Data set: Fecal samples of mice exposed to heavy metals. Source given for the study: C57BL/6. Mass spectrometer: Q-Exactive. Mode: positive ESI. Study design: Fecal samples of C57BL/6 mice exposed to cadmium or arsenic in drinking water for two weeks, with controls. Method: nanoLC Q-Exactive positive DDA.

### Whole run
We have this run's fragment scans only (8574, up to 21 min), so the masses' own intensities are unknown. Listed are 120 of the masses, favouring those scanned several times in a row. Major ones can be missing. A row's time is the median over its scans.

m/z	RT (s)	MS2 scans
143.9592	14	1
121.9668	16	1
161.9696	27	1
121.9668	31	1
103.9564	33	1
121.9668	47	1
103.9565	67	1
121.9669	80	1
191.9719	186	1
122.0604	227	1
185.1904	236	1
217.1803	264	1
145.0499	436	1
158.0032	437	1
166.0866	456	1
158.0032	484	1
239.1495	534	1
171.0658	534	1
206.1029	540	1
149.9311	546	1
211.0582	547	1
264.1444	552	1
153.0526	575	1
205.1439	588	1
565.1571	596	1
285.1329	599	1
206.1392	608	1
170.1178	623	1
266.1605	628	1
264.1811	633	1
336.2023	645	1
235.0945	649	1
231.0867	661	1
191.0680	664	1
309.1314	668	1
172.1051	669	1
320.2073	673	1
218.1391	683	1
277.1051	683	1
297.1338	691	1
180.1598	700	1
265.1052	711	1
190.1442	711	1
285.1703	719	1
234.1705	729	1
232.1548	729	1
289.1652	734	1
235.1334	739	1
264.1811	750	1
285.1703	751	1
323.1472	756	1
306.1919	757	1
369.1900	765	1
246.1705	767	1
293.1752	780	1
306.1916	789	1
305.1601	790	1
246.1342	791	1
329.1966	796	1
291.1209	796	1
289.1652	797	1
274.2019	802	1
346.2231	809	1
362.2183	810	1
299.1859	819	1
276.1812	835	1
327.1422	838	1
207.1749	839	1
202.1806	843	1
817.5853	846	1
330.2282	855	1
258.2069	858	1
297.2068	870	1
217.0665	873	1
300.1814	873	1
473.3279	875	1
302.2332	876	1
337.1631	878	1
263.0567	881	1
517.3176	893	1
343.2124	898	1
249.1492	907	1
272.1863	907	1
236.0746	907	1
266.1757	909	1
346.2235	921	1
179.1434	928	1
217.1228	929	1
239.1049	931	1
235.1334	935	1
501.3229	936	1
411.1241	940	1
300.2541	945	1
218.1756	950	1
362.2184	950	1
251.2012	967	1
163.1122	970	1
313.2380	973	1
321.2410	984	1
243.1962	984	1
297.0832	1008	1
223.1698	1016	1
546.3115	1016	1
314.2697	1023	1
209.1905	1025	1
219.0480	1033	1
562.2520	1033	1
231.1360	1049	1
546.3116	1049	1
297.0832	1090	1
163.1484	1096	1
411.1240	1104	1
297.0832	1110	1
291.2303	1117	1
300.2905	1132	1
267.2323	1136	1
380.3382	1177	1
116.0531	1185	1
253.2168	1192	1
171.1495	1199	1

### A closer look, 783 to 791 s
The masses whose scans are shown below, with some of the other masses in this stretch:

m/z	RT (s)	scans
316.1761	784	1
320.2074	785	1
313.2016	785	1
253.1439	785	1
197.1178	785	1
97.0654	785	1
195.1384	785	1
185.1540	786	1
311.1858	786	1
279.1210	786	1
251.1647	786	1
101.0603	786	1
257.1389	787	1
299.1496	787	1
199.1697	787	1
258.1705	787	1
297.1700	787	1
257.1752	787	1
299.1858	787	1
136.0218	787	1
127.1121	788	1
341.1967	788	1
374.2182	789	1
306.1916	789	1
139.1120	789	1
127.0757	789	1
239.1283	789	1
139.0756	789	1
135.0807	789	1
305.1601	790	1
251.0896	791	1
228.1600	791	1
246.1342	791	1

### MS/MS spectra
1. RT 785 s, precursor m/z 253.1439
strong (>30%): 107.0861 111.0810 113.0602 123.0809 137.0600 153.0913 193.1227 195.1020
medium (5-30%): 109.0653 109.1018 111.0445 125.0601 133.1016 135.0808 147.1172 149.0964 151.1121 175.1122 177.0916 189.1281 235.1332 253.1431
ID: Composition C14H21O4+; not identified further. (p = 0.99).
Fragment ions: 107.0861 = C8H11+ (loss of C6H10O4) | 109.0653 = C7H9O+ (loss of C7H12O3) | 109.1018 = C8H13+ (loss of C6H8O4) | 111.0445 = C6H7O2+ (loss of C8H14O2) | 111.0810 = C7H11O+ (loss of C7H10O3) | 113.0602 = C6H9O2+ (loss of C8H12O2) | 123.0809 = C8H11O+ (loss of C6H10O3) | 125.0601 = C7H9O2+ (loss of C7H12O2) | 133.1016 = C10H13+ (loss of C4H8O4) | 135.0808 = C9H11O+ (loss of C5H10O3) | 137.0600 = C8H9O2+ (loss of C6H12O2) | 147.1172 = C11H15+ (loss of C3H6O4) | 149.0964 = C10H13O+ (loss of C4H8O3) | 151.1121 = C10H15O+ (loss of C4H6O3) | 153.0913 = C9H13O2+ (loss of C5H8O2) | 175.1122 = C12H15O+ (loss of C2H6O3) | 177.0916 = C11H13O2+ (loss of C3H8O2) | 189.1281 = C13H17O+ (loss of CH2O2 + H2O) | 193.1227 = C12H17O2+ (loss of C2H4O2) | 195.1020 = C11H15O3+ (loss of C3H6O) | 235.1332 = C14H19O3+ (loss of H2O) | 253.1431 = precursor

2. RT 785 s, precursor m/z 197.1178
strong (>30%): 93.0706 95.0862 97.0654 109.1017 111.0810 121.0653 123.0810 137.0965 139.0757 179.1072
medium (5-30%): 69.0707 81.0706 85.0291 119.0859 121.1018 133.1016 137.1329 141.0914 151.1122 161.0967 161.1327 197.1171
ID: Composition C11H17O3+; not identified further. (p = 1.00).
Fragment ions: 69.0707 = C5H9+ (loss of C6H8O3) | 81.0706 = C6H9+ (loss of C5H8O3) | 85.0291 = C4H5O2+ (loss of C7H12O) | 93.0706 = C7H9+ (loss of C4H8O3) | 95.0862 = C7H11+ (loss of C4H6O3) | 97.0654 = C6H9O+ (loss of C5H8O2) | 109.1017 = C8H13+ (loss of C3H4O3) | 111.0810 = C7H11O+ (loss of C4H6O2) | 119.0859 = C9H11+ (loss of C2H6O3) | 121.0653 = C8H9O+ (loss of C3H8O2) | 121.1018 = C9H13+ (loss of C2H4O3) | 123.0810 = C8H11O+ (loss of C3H6O2) | 133.1016 = C10H13+ (loss of CH2O2 + H2O) | 137.0965 = C9H13O+ (loss of C2H4O2) | 139.0757 = C8H11O2+ (loss of C3H6O) | 141.0914 = C8H13O2+ (loss of C3H4O) | 151.1122 = C10H15O+ (loss of CH2O2) | 161.0967 = C11H13O+ (loss of 2 H2O) | 179.1072 = C11H15O2+ (loss of H2O) | 197.1171 = precursor

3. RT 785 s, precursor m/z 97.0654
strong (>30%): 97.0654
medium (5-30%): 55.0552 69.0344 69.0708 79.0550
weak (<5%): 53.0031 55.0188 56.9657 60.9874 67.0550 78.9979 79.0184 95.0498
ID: Composition C6H9O+; not identified further. (p = 1.00).
Fragment ions: 53.0031 = C3HO+ (loss of C3H8) | 55.0188 = C3H3O+ (loss of C3H6) | 55.0552 = C4H7+ (loss of C2H2O) | 67.0550 = C5H7+ (loss of CH2O) | 69.0344 = C4H5O+ (loss of C2H4) | 69.0708 = C5H9+ (loss of CO) | 79.0550 = C6H7+ (loss of H2O) | 97.0654 = precursor

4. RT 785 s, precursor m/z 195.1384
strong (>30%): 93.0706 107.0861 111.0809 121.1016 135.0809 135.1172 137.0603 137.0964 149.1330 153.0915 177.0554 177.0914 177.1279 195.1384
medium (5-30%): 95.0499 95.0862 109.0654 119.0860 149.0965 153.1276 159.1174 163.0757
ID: Composition C12H19O2+; not identified further. (p = 1.00).
Fragment ions: 93.0706 = C7H9+ (loss of C5H10O2) | 95.0499 = C6H7O+ (loss of C6H12O) | 95.0862 = C7H11+ (loss of C5H8O2) | 107.0861 = C8H11+ (loss of C4H8O2) | 109.0654 = C7H9O+ (loss of C5H10O) | 111.0809 = C7H11O+ (loss of C5H8O) | 119.0860 = C9H11+ (loss of C3H8O2) | 121.1016 = C9H13+ (loss of C3H6O2) | 135.0809 = C9H11O+ (loss of C3H8O) | 135.1172 = C10H15+ (loss of C2H4O2) | 137.0603 = C8H9O2+ (loss of C4H10) | 137.0964 = C9H13O+ (loss of C3H6O) | 149.0965 = C10H13O+ (loss of C2H6O) | 149.1330 = C11H17+ (loss of CH2O2) | 153.0915 = C9H13O2+ (loss of C3H6) | 153.1276 = C10H17O+ (loss of C2H2O) | 159.1174 = C12H15+ (loss of 2 H2O) | 177.1279 = C12H17O+ (loss of H2O) | 195.1384 = precursor

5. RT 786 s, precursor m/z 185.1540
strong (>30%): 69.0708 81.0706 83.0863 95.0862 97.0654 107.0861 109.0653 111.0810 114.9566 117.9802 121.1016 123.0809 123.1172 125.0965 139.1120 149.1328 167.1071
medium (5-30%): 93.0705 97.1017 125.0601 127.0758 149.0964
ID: Ion C11H21O2+, likely [M+H]+ of C11H20O2; structure open. (p = 0.95).
Fragment ions: 69.0708 = C5H9+ (loss of C6H12O2) | 81.0706 = C6H9+ (loss of C5H12O2) | 83.0863 = C6H11+ (loss of C5H10O2) | 93.0705 = C7H9+ | 95.0862 = C7H11+ (loss of C4H10O2) | 97.0654 = C6H9O+ (loss of C5H12O) | 97.1017 = C7H13+ (loss of C4H8O2) | 107.0861 = C8H11+ | 111.0810 = C7H11O+ (loss of C4H10O) | 121.1016 = C9H13+ | 123.0809 = C8H11O+ | 123.1172 = C9H15+ (loss of C2H6O2) | 125.0965 = C8H13O+ (loss of C3H8O) | 127.0758 = C7H11O2+ (loss of C4H10) | 139.1120 = C9H15O+ (loss of C2H6O) | 149.1328 = C11H17+ (loss of 2 H2O)

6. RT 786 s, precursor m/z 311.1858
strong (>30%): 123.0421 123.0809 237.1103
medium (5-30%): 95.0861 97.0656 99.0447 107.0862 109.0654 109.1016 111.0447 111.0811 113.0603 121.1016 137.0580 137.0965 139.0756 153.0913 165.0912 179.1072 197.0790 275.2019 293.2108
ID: Best ion formula, uncertain: C17H27O5+. A better scan would help confirm this. (p = 0.76).
Fragment ions: 95.0861 = C7H11+ | 97.0656 = C6H9O+ | 99.0447 = C5H7O2+ | 107.0862 = C8H11+ | 109.0654 = C7H9O+ | 109.1016 = C8H13+ | 111.0447 = C6H7O2+ | 111.0811 = C7H11O+ | 113.0603 = C6H9O2+ (loss of C11H18O3) | 121.1016 = C9H13+ (loss of C8H14O5) | 123.0809 = C8H11O+ (loss of C9H16O4) | 137.0965 = C9H13O+ (loss of C8H14O4) | 139.0756 = C8H11O2+ (loss of C9H16O3) | 153.0913 = C9H13O2+ (loss of C8H14O3) | 165.0912 = C10H13O2+ (loss of C7H14O3) | 179.1072 = C11H15O2+ (loss of C6H12O3)

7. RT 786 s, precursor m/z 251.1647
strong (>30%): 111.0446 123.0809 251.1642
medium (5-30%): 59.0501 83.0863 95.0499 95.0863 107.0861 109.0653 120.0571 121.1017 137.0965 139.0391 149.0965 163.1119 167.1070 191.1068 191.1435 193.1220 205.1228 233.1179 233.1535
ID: Composition C15H23O3+; not identified further. (p = 1.00).
Fragment ions: 59.0501 = C3H7O+ (loss of C12H16O2) | 83.0863 = C6H11+ (loss of C9H12O3) | 95.0499 = C6H7O+ (loss of C9H16O2) | 95.0863 = C7H11+ (loss of C8H12O3) | 107.0861 = C8H11+ (loss of C7H12O3) | 109.0653 = C7H9O+ (loss of C8H14O2) | 111.0446 = C6H7O2+ (loss of C9H16O) | 120.0571 = C8H8O+• | 121.1017 = C9H13+ (loss of C6H10O3) | 123.0809 = C8H11O+ (loss of C7H12O2) | 137.0965 = C9H13O+ (loss of C6H10O2) | 139.0391 = C7H7O3+ (loss of C8H16) | 149.0965 = C10H13O+ (loss of C5H10O2) | 163.1119 = C11H15O+ (loss of C4H8O2) | 167.1070 = C10H15O2+ (loss of C5H8O) | 191.1435 = C13H19O+ (loss of C2H4O2) | 205.1228 = C13H17O2+ (loss of C2H6O) | 251.1642 = precursor

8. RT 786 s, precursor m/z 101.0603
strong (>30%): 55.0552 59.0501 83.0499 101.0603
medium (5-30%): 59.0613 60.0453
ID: Composition C5H9O2+; not identified further. (p = 1.00). Likely class: Lactones.
Fragment ions: 55.0552 = C4H7+ (loss of CH2O2) | 59.0501 = C3H7O+ (loss of C2H2O) | 83.0499 = C5H7O+ (loss of H2O) | 101.0603 = precursor

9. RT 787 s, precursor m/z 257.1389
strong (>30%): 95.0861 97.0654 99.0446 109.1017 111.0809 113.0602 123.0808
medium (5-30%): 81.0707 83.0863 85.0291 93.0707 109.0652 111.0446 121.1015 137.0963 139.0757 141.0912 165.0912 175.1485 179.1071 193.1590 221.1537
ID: Ion C13H21O5+, likely [M+H]+ of C13H20O5; structure open. (p = 0.81).
Fragment ions: 81.0707 = C6H9+ (loss of C7H12O5) | 83.0863 = C6H11+ (loss of C7H10O5) | 85.0291 = C4H5O2+ (loss of C9H16O3) | 93.0707 = C7H9+ (loss of C6H12O5) | 95.0861 = C7H11+ (loss of C6H10O5) | 97.0654 = C6H9O+ (loss of C7H12O4) | 99.0446 = C5H7O2+ (loss of C8H14O3) | 109.0652 = C7H9O+ (loss of C6H12O4) | 109.1017 = C8H13+ (loss of C5H8O5) | 111.0446 = C6H7O2+ (loss of C7H14O3) | 111.0809 = C7H11O+ (loss of C6H10O4) | 113.0602 = C6H9O2+ (loss of C7H12O3) | 121.1015 = C9H13+ (loss of C4H8O5) | 123.0808 = C8H11O+ (loss of C5H10O4) | 137.0963 = C9H13O+ (loss of C4H8O4) | 139.0757 = C8H11O2+ (loss of C5H10O3) | 141.0912 = C8H13O2+ (loss of C5H8O3) | 165.0912 = C10H13O2+ (loss of C3H8O3) | 179.1071 = C11H15O2+ (loss of C2H6O3)

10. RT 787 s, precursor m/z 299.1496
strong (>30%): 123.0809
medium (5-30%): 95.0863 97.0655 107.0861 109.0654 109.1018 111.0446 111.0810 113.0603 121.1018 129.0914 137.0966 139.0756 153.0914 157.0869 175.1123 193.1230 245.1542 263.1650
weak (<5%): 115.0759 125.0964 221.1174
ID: Best ion formula, uncertain: C15H23O6+. (p = 0.82).
Fragment ions: 95.0863 = C7H11+ | 97.0655 = C6H9O+ | 107.0861 = C8H11+ (loss of C7H12O6) | 109.0654 = C7H9O+ (loss of C8H14O5) | 109.1018 = C8H13+ (loss of C7H10O6) | 111.0446 = C6H7O2+ (loss of C9H16O4) | 111.0810 = C7H11O+ (loss of C8H12O5) | 113.0603 = C6H9O2+ (loss of C9H14O4) | 115.0759 = C6H11O2+ (loss of C9H12O4) | 121.1018 = C9H13+ (loss of C6H10O6) | 123.0809 = C8H11O+ (loss of C7H12O5) | 125.0964 = C8H13O+ (loss of C7H10O5) | 129.0914 = C7H13O2+ (loss of C8H10O4) | 137.0966 = C9H13O+ (loss of C6H10O5) | 139.0756 = C8H11O2+ (loss of C7H12O4) | 153.0914 = C9H13O2+ (loss of C6H10O4) | 157.0869 = C8H13O3+ (loss of C7H10O3) | 175.1123 = C12H15O+ (loss of C3H8O5) | 193.1230 = C12H17O2+ (loss of C3H6O4)

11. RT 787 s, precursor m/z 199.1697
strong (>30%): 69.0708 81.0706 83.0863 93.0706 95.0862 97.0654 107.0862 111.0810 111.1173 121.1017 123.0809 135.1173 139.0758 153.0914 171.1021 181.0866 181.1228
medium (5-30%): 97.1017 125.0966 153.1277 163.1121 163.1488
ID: Composition C12H23O2+; not identified further. (p = 1.00).
Fragment ions: 69.0708 = C5H9+ (loss of C7H14O2) | 81.0706 = C6H9+ (loss of C6H14O2) | 83.0863 = C6H11+ (loss of C6H12O2) | 93.0706 = C7H9+ | 95.0862 = C7H11+ (loss of C5H12O2) | 97.0654 = C6H9O+ (loss of C6H14O) | 97.1017 = C7H13+ (loss of C5H10O2) | 107.0862 = C8H11+ | 111.0810 = C7H11O+ (loss of C5H12O) | 111.1173 = C8H15+ (loss of C4H8O2) | 121.1017 = C9H13+ | 125.0966 = C8H13O+ (loss of C4H10O) | 135.1173 = C10H15+ | 153.1277 = C10H17O+ (loss of C2H6O) | 163.1488 = C12H19+ (loss of 2 H2O)

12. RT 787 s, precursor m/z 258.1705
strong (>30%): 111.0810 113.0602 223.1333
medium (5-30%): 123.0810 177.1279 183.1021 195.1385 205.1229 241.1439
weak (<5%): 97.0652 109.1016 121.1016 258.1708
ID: Composition C13H24NO4+; not identified further. (p = 1.00). Likely class: Lactones.
Fragment ions: 111.0810 = C7H11O+ (loss of C6H13NO3) | 113.0602 = C6H9O2+ (loss of C7H15NO2) | 121.1016 = C9H13+ (loss of C4H11NO4) | 123.0810 = C8H11O+ (loss of C5H13NO3) | 177.1279 = C12H17O+ | 183.1021 = C10H15O3+ (loss of C3H9NO) | 195.1385 = C12H19O2+ (loss of CH5NO2) | 205.1229 = C13H17O2+ (loss of 2 H2O + NH3) | 223.1333 = C13H19O3+ (loss of H2O + NH3) | 241.1439 = C13H21O4+ (loss of NH3) | 258.1708 = precursor

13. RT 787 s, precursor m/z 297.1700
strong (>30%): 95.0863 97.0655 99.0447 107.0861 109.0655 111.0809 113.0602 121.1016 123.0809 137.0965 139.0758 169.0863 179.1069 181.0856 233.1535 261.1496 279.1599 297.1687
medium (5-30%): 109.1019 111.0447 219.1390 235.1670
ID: Composition C16H25O5+; not identified further. (p = 0.97).
Fragment ions: 95.0863 = C7H11+ | 97.0655 = C6H9O+ | 99.0447 = C5H7O2+ (loss of C11H18O3) | 107.0861 = C8H11+ (loss of C8H14O5) | 109.0655 = C7H9O+ (loss of C9H16O4) | 109.1019 = C8H13+ (loss of C8H12O5) | 111.0447 = C6H7O2+ (loss of C10H18O3) | 111.0809 = C7H11O+ (loss of C9H14O4) | 113.0602 = C6H9O2+ (loss of C10H16O3) | 121.1016 = C9H13+ (loss of C7H12O5) | 123.0809 = C8H11O+ (loss of C8H14O4) | 137.0965 = C9H13O+ (loss of C7H12O4) | 139.0758 = C8H11O2+ (loss of C8H14O3) | 169.0863 = C9H13O3+ (loss of C7H12O2) | 179.1069 = C11H15O2+ (loss of C5H10O3) | 219.1390 = C14H19O2+ (loss of C2H6O3) | 261.1496 = C16H21O3+ (loss of 2 H2O) | 279.1599 = C16H23O4+ (loss of H2O) | 297.1687 = precursor

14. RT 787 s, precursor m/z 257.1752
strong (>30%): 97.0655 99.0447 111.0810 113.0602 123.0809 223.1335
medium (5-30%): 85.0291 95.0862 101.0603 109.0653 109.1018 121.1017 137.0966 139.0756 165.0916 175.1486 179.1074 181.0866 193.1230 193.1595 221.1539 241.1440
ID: Composition C14H25O4+; not identified further. (p = 0.98).
Fragment ions: 85.0291 = C4H5O2+ (loss of C10H20O2) | 95.0862 = C7H11+ (loss of C7H14O4) | 97.0655 = C6H9O+ (loss of C8H16O3) | 99.0447 = C5H7O2+ (loss of C9H18O2) | 101.0603 = C5H9O2+ (loss of C9H16O2) | 109.0653 = C7H9O+ (loss of C7H16O3) | 109.1018 = C8H13+ (loss of C6H12O4) | 111.0810 = C7H11O+ (loss of C7H14O3) | 113.0602 = C6H9O2+ (loss of C8H16O2) | 121.1017 = C9H13+ (loss of C5H12O4) | 123.0809 = C8H11O+ (loss of C6H14O3) | 137.0966 = C9H13O+ (loss of C5H12O3) | 139.0756 = C8H11O2+ (loss of C6H14O2) | 175.1486 = C13H19+ | 179.1074 = C11H15O2+ | 193.1230 = C12H17O2+ | 193.1595 = C13H21O+ (loss of CH2O2 + H2O) | 221.1539 = C14H21O2+ (loss of 2 H2O) | 223.1335 = C13H19O3+ | 241.1440 = C13H21O4+ (loss of CH4)

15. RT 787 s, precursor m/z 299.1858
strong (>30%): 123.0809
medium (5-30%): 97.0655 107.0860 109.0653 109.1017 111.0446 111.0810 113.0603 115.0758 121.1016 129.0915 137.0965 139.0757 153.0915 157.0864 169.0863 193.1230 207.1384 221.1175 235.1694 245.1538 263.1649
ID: Composition C16H27O5+; not identified further. (p = 0.93).
Fragment ions: 97.0655 = C6H9O+ | 107.0860 = C8H11+ (loss of C8H16O5) | 109.0653 = C7H9O+ (loss of C9H18O4) | 109.1017 = C8H13+ (loss of C8H14O5) | 111.0446 = C6H7O2+ (loss of C10H20O3) | 111.0810 = C7H11O+ (loss of C9H16O4) | 113.0603 = C6H9O2+ (loss of C10H18O3) | 115.0758 = C6H11O2+ (loss of C10H16O3) | 121.1016 = C9H13+ (loss of C7H14O5) | 123.0809 = C8H11O+ (loss of C8H16O4) | 129.0915 = C7H13O2+ (loss of C9H14O3) | 137.0965 = C9H13O+ (loss of C7H14O4) | 139.0757 = C8H11O2+ (loss of C8H16O3) | 153.0915 = C9H13O2+ (loss of C7H14O3) | 157.0864 = C8H13O3+ (loss of C8H14O2) | 169.0863 = C9H13O3+ (loss of C7H14O2) | 193.1230 = C12H17O2+ (loss of C4H10O3) | 207.1384 = C13H19O2+ (loss of C3H8O3) | 221.1175 = C13H17O3+ | 245.1538 = C16H21O2+ (loss of 3 H2O) | 263.1649 = C16H23O3+ (loss of 2 H2O)

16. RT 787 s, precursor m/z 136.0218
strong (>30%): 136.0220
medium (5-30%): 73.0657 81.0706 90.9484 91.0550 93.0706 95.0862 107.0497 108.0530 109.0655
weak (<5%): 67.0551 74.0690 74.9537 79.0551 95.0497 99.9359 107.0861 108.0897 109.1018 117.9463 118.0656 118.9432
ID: Best ion formula, uncertain: C7H6NS+. The call may need more than this one scan.

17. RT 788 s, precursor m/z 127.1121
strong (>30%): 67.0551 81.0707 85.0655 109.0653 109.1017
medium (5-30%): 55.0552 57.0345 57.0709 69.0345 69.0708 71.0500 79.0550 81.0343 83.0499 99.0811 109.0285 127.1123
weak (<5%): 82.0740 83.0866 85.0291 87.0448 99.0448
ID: Ion C8H15O+, likely [M+H]+ of C8H14O; structure open. (p = 0.95).
Fragment ions: 55.0552 = C4H7+ (loss of C4H8O) | 57.0345 = C3H5O+ (loss of C5H10) | 57.0709 = C4H9+ (loss of C4H6O) | 67.0551 = C5H7+ (loss of C3H8O) | 69.0345 = C4H5O+ (loss of C4H10) | 69.0708 = C5H9+ (loss of C3H6O) | 71.0500 = C4H7O+ (loss of C4H8) | 79.0550 = C6H7+ | 81.0707 = C6H9+ (loss of C2H6O) | 83.0499 = C5H7O+ (loss of C3H8) | 83.0866 = C6H11+ (loss of C2H4O) | 85.0655 = C5H9O+ (loss of C3H6) | 99.0811 = C6H11O+ (loss of C2H4) | 109.1017 = C8H13+ (loss of H2O) | 127.1123 = precursor

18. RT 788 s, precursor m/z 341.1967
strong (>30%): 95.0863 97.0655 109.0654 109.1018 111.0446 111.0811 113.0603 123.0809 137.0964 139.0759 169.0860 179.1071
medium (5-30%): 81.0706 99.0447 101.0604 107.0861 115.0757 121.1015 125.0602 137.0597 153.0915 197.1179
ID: Best ion formula, uncertain: C18H29O6+. (p = 0.80).
Fragment ions: 81.0706 = C6H9+ | 95.0863 = C7H11+ | 97.0655 = C6H9O+ | 99.0447 = C5H7O2+ | 101.0604 = C5H9O2+ | 107.0861 = C8H11+ | 109.0654 = C7H9O+ | 109.1018 = C8H13+ | 111.0446 = C6H7O2+ | 111.0811 = C7H11O+ | 113.0603 = C6H9O2+ | 115.0757 = C6H11O2+ | 121.1015 = C9H13+ | 123.0809 = C8H11O+ | 125.0602 = C7H9O2+ | 137.0597 = C8H9O2+ | 137.0964 = C9H13O+ | 139.0759 = C8H11O2+ | 153.0915 = C9H13O2+ (loss of C9H16O4) | 169.0860 = C9H13O3+ (loss of C9H16O3) | 179.1071 = C11H15O2+ (loss of C7H14O4) | 197.1179 = C11H17O3+ (loss of C7H12O3)

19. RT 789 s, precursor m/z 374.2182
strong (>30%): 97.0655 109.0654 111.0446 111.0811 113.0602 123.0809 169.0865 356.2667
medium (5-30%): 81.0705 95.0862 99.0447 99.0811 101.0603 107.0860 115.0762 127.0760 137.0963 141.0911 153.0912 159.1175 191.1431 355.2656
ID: Ion C18H32NO7+, likely [M+NH4]+ of C18H28O7; structure open. (p = 0.76).
Fragment ions: 81.0705 = C6H9+ | 95.0862 = C7H11+ | 97.0655 = C6H9O+ | 99.0447 = C5H7O2+ | 99.0811 = C6H11O+ | 101.0603 = C5H9O2+ | 107.0860 = C8H11+ | 109.0654 = C7H9O+ | 111.0446 = C6H7O2+ | 111.0811 = C7H11O+ | 113.0602 = C6H9O2+ | 115.0762 = C6H11O2+ | 123.0809 = C8H11O+ | 127.0760 = C7H11O2+ | 137.0963 = C9H13O+ | 141.0911 = C8H13O2+ | 153.0912 = C9H13O2+ | 159.1175 = C12H15+ | 169.0865 = C9H13O3+

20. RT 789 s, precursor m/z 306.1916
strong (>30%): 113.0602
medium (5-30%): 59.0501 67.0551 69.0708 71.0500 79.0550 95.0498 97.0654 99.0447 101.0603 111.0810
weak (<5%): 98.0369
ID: Ion C14H28NO6+, likely [M+NH4]+ of C14H24O6; structure open. (p = 0.98).
Fragment ions: 59.0501 = C3H7O+ | 67.0551 = C5H7+ | 69.0708 = C5H9+ | 71.0500 = C4H7O+ | 79.0550 = C6H7+ | 95.0498 = C6H7O+ | 97.0654 = C6H9O+ | 99.0447 = C5H7O2+ | 101.0603 = C5H9O2+ | 111.0810 = C7H11O+ (loss of C7H17NO5) | 113.0602 = C6H9O2+ (loss of C8H19NO4)

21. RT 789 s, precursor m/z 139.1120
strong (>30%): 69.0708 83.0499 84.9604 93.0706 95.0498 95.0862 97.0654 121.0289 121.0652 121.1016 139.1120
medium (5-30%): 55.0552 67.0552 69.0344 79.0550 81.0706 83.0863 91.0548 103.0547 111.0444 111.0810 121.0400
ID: Composition C9H15O+; not identified further. (p = 1.00).
Fragment ions: 55.0552 = C4H7+ (loss of C5H8O) | 67.0552 = C5H7+ (loss of C4H8O) | 69.0344 = C4H5O+ (loss of C5H10) | 69.0708 = C5H9+ (loss of C4H6O) | 79.0550 = C6H7+ (loss of C3H8O) | 81.0706 = C6H9+ (loss of C3H6O) | 83.0499 = C5H7O+ (loss of C4H8) | 83.0863 = C6H11+ (loss of C3H4O) | 91.0548 = C7H7+ | 93.0706 = C7H9+ (loss of C2H6O) | 95.0498 = C6H7O+ (loss of C3H8) | 95.0862 = C7H11+ (loss of C2H4O) | 97.0654 = C6H9O+ (loss of C3H6) | 111.0810 = C7H11O+ (loss of C2H4) | 121.1016 = C9H13+ (loss of H2O) | 139.1120 = precursor

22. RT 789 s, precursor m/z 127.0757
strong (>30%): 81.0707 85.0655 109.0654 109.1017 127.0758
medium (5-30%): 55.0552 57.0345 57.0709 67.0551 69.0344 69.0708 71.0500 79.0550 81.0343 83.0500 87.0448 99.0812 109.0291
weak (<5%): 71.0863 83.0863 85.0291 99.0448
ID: Ion C7H11O2+, likely [M+H]+ of C7H10O2; structure open. (p = 0.87).
Fragment ions: 55.0552 = C4H7+ (loss of C3H4O2) | 57.0345 = C3H5O+ (loss of C4H6O) | 57.0709 = C4H9+ (loss of C3H2O2) | 67.0551 = C5H7+ (loss of C2H4O2) | 69.0344 = C4H5O+ (loss of C3H6O) | 69.0708 = C5H9+ (loss of C2H2O2) | 71.0500 = C4H7O+ (loss of C3H4O) | 79.0550 = C6H7+ (loss of CH4O2) | 81.0343 = C5H5O+ (loss of C2H6O) | 81.0707 = C6H9+ (loss of CH2O2) | 83.0500 = C5H7O+ (loss of C2H4O) | 83.0863 = C6H11+ (loss of CO2) | 85.0291 = C4H5O2+ (loss of C3H6) | 85.0655 = C5H9O+ (loss of C2H2O) | 87.0448 = C4H7O2+ (loss of C3H4) | 99.0812 = C6H11O+ (loss of CO) | 109.0654 = C7H9O+ (loss of H2O) | 127.0758 = precursor

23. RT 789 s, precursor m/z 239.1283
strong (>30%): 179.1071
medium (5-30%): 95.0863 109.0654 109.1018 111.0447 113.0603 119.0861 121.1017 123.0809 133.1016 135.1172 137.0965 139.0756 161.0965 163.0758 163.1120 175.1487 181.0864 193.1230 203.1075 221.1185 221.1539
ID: Composition C13H19O4+; not identified further. (p = 1.00).
Fragment ions: 95.0863 = C7H11+ (loss of C6H8O4) | 109.0654 = C7H9O+ (loss of C6H10O3) | 109.1018 = C8H13+ (loss of C5H6O4) | 111.0447 = C6H7O2+ (loss of C7H12O2) | 113.0603 = C6H9O2+ (loss of C7H10O2) | 119.0861 = C9H11+ (loss of C4H8O4) | 121.1017 = C9H13+ (loss of C4H6O4) | 123.0809 = C8H11O+ (loss of C5H8O3) | 133.1016 = C10H13+ (loss of C3H6O4) | 135.1172 = C10H15+ (loss of C3H4O4) | 137.0965 = C9H13O+ (loss of C4H6O3) | 139.0756 = C8H11O2+ (loss of C5H8O2) | 161.0965 = C11H13O+ (loss of C2H6O3) | 163.0758 = C10H11O2+ (loss of C3H8O2) | 163.1120 = C11H15O+ (loss of C2H4O3) | 179.1071 = C11H15O2+ (loss of C2H4O2) | 181.0864 = C10H13O3+ (loss of C3H6O) | 193.1230 = C12H17O2+ (loss of CH2O2) | 203.1075 = C13H15O2+ (loss of 2 H2O) | 221.1185 = C13H17O3+ (loss of H2O)

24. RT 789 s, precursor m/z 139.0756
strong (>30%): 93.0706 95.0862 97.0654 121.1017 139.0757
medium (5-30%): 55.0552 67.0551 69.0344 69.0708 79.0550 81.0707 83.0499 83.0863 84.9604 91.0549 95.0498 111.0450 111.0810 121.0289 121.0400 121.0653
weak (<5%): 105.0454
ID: Composition C8H11O2+; not identified further. (p = 1.00).
Fragment ions: 55.0552 = C4H7+ (loss of C4H4O2) | 67.0551 = C5H7+ (loss of C3H4O2) | 69.0344 = C4H5O+ (loss of C4H6O) | 69.0708 = C5H9+ (loss of C3H2O2) | 79.0550 = C6H7+ (loss of C2H4O2) | 81.0707 = C6H9+ (loss of C2H2O2) | 83.0499 = C5H7O+ (loss of C3H4O) | 83.0863 = C6H11+ (loss of C2O2) | 91.0549 = C7H7+ (loss of CH4O2) | 93.0706 = C7H9+ (loss of CH2O2) | 95.0498 = C6H7O+ (loss of C2H4O) | 95.0862 = C7H11+ (loss of CO2) | 97.0654 = C6H9O+ (loss of C2H2O) | 111.0450 = C6H7O2+ (loss of C2H4) | 111.0810 = C7H11O+ (loss of CO) | 121.0653 = C8H9O+ (loss of H2O) | 139.0757 = precursor

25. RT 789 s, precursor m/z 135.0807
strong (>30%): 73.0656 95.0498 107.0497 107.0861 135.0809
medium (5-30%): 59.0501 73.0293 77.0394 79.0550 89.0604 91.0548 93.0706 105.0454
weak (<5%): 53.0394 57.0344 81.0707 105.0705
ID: Composition C9H11O+; not identified further. (p = 1.00).
Fragment ions: 59.0501 = C3H7O+ (loss of C6H4) | 77.0394 = C6H5+ (loss of C3H6O) | 79.0550 = C6H7+ (loss of C3H4O) | 91.0548 = C7H7+ (loss of C2H4O) | 93.0706 = C7H9+ (loss of C2H2O) | 95.0498 = C6H7O+ (loss of C3H4) | 107.0497 = C7H7O+ (loss of C2H4) | 107.0861 = C8H11+ (loss of CO) | 135.0809 = precursor

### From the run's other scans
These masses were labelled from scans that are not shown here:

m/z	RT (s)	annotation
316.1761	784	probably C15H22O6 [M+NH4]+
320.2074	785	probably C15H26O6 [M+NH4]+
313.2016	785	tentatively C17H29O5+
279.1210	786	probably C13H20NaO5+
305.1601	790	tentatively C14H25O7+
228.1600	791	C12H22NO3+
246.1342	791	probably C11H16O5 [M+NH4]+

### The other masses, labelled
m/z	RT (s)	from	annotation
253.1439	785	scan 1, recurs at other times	C14H21O4+ (perhaps background, or a peak's tail)
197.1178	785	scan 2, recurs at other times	C11H17O3+ (perhaps background, or a peak's tail)
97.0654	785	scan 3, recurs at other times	C6H9O+ (perhaps background, or a peak's tail)
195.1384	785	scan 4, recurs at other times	C12H19O2+ (perhaps background, or a peak's tail)
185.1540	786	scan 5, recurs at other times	probably C11H20O2 [M+H]+ (perhaps background, or a peak's tail)
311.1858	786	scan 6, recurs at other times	tentatively C17H27O5+ (perhaps background, or a peak's tail)
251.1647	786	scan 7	C15H23O3+
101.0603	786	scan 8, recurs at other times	C5H9O2+ (perhaps background, or a peak's tail)
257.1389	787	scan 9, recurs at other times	probably C13H20O5 [M+H]+ (perhaps background, or a peak's tail)
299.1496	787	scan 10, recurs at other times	tentatively C15H23O6+ (perhaps background, or a peak's tail)
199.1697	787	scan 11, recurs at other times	C12H23O2+ (perhaps background, or a peak's tail)
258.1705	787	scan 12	C13H24NO4+
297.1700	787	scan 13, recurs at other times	C16H25O5+ (perhaps background, or a peak's tail)
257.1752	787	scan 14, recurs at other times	C14H25O4+ (perhaps background, or a peak's tail)
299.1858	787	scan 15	C16H27O5+
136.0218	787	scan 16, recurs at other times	tentatively C7H6NS+ (perhaps background, or a peak's tail)
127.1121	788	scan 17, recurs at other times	probably C8H14O [M+H]+ (perhaps background, or a peak's tail)
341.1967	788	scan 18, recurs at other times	tentatively C18H29O6+ (perhaps background, or a peak's tail)
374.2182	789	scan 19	probably C18H28O7 [M+NH4]+
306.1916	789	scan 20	probably C14H24O6 [M+NH4]+
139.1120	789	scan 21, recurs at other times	C9H15O+ (perhaps background, or a peak's tail)
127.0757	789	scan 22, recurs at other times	probably C7H10O2 [M+H]+ (perhaps background, or a peak's tail)
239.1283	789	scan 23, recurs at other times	C13H19O4+ (perhaps background, or a peak's tail)
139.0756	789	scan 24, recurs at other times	C8H11O2+ (perhaps background, or a peak's tail)
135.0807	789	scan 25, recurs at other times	C9H11O+ (perhaps background, or a peak's tail)
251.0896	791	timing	probably [M+Na]+ of the molecule that gives 246.1342 (C11H16O5)

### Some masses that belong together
- At 791 s, 2 masses probably come from one molecule, C11H16O5: 246.1342 [M+NH4]+ and 251.0896 [M+Na]+.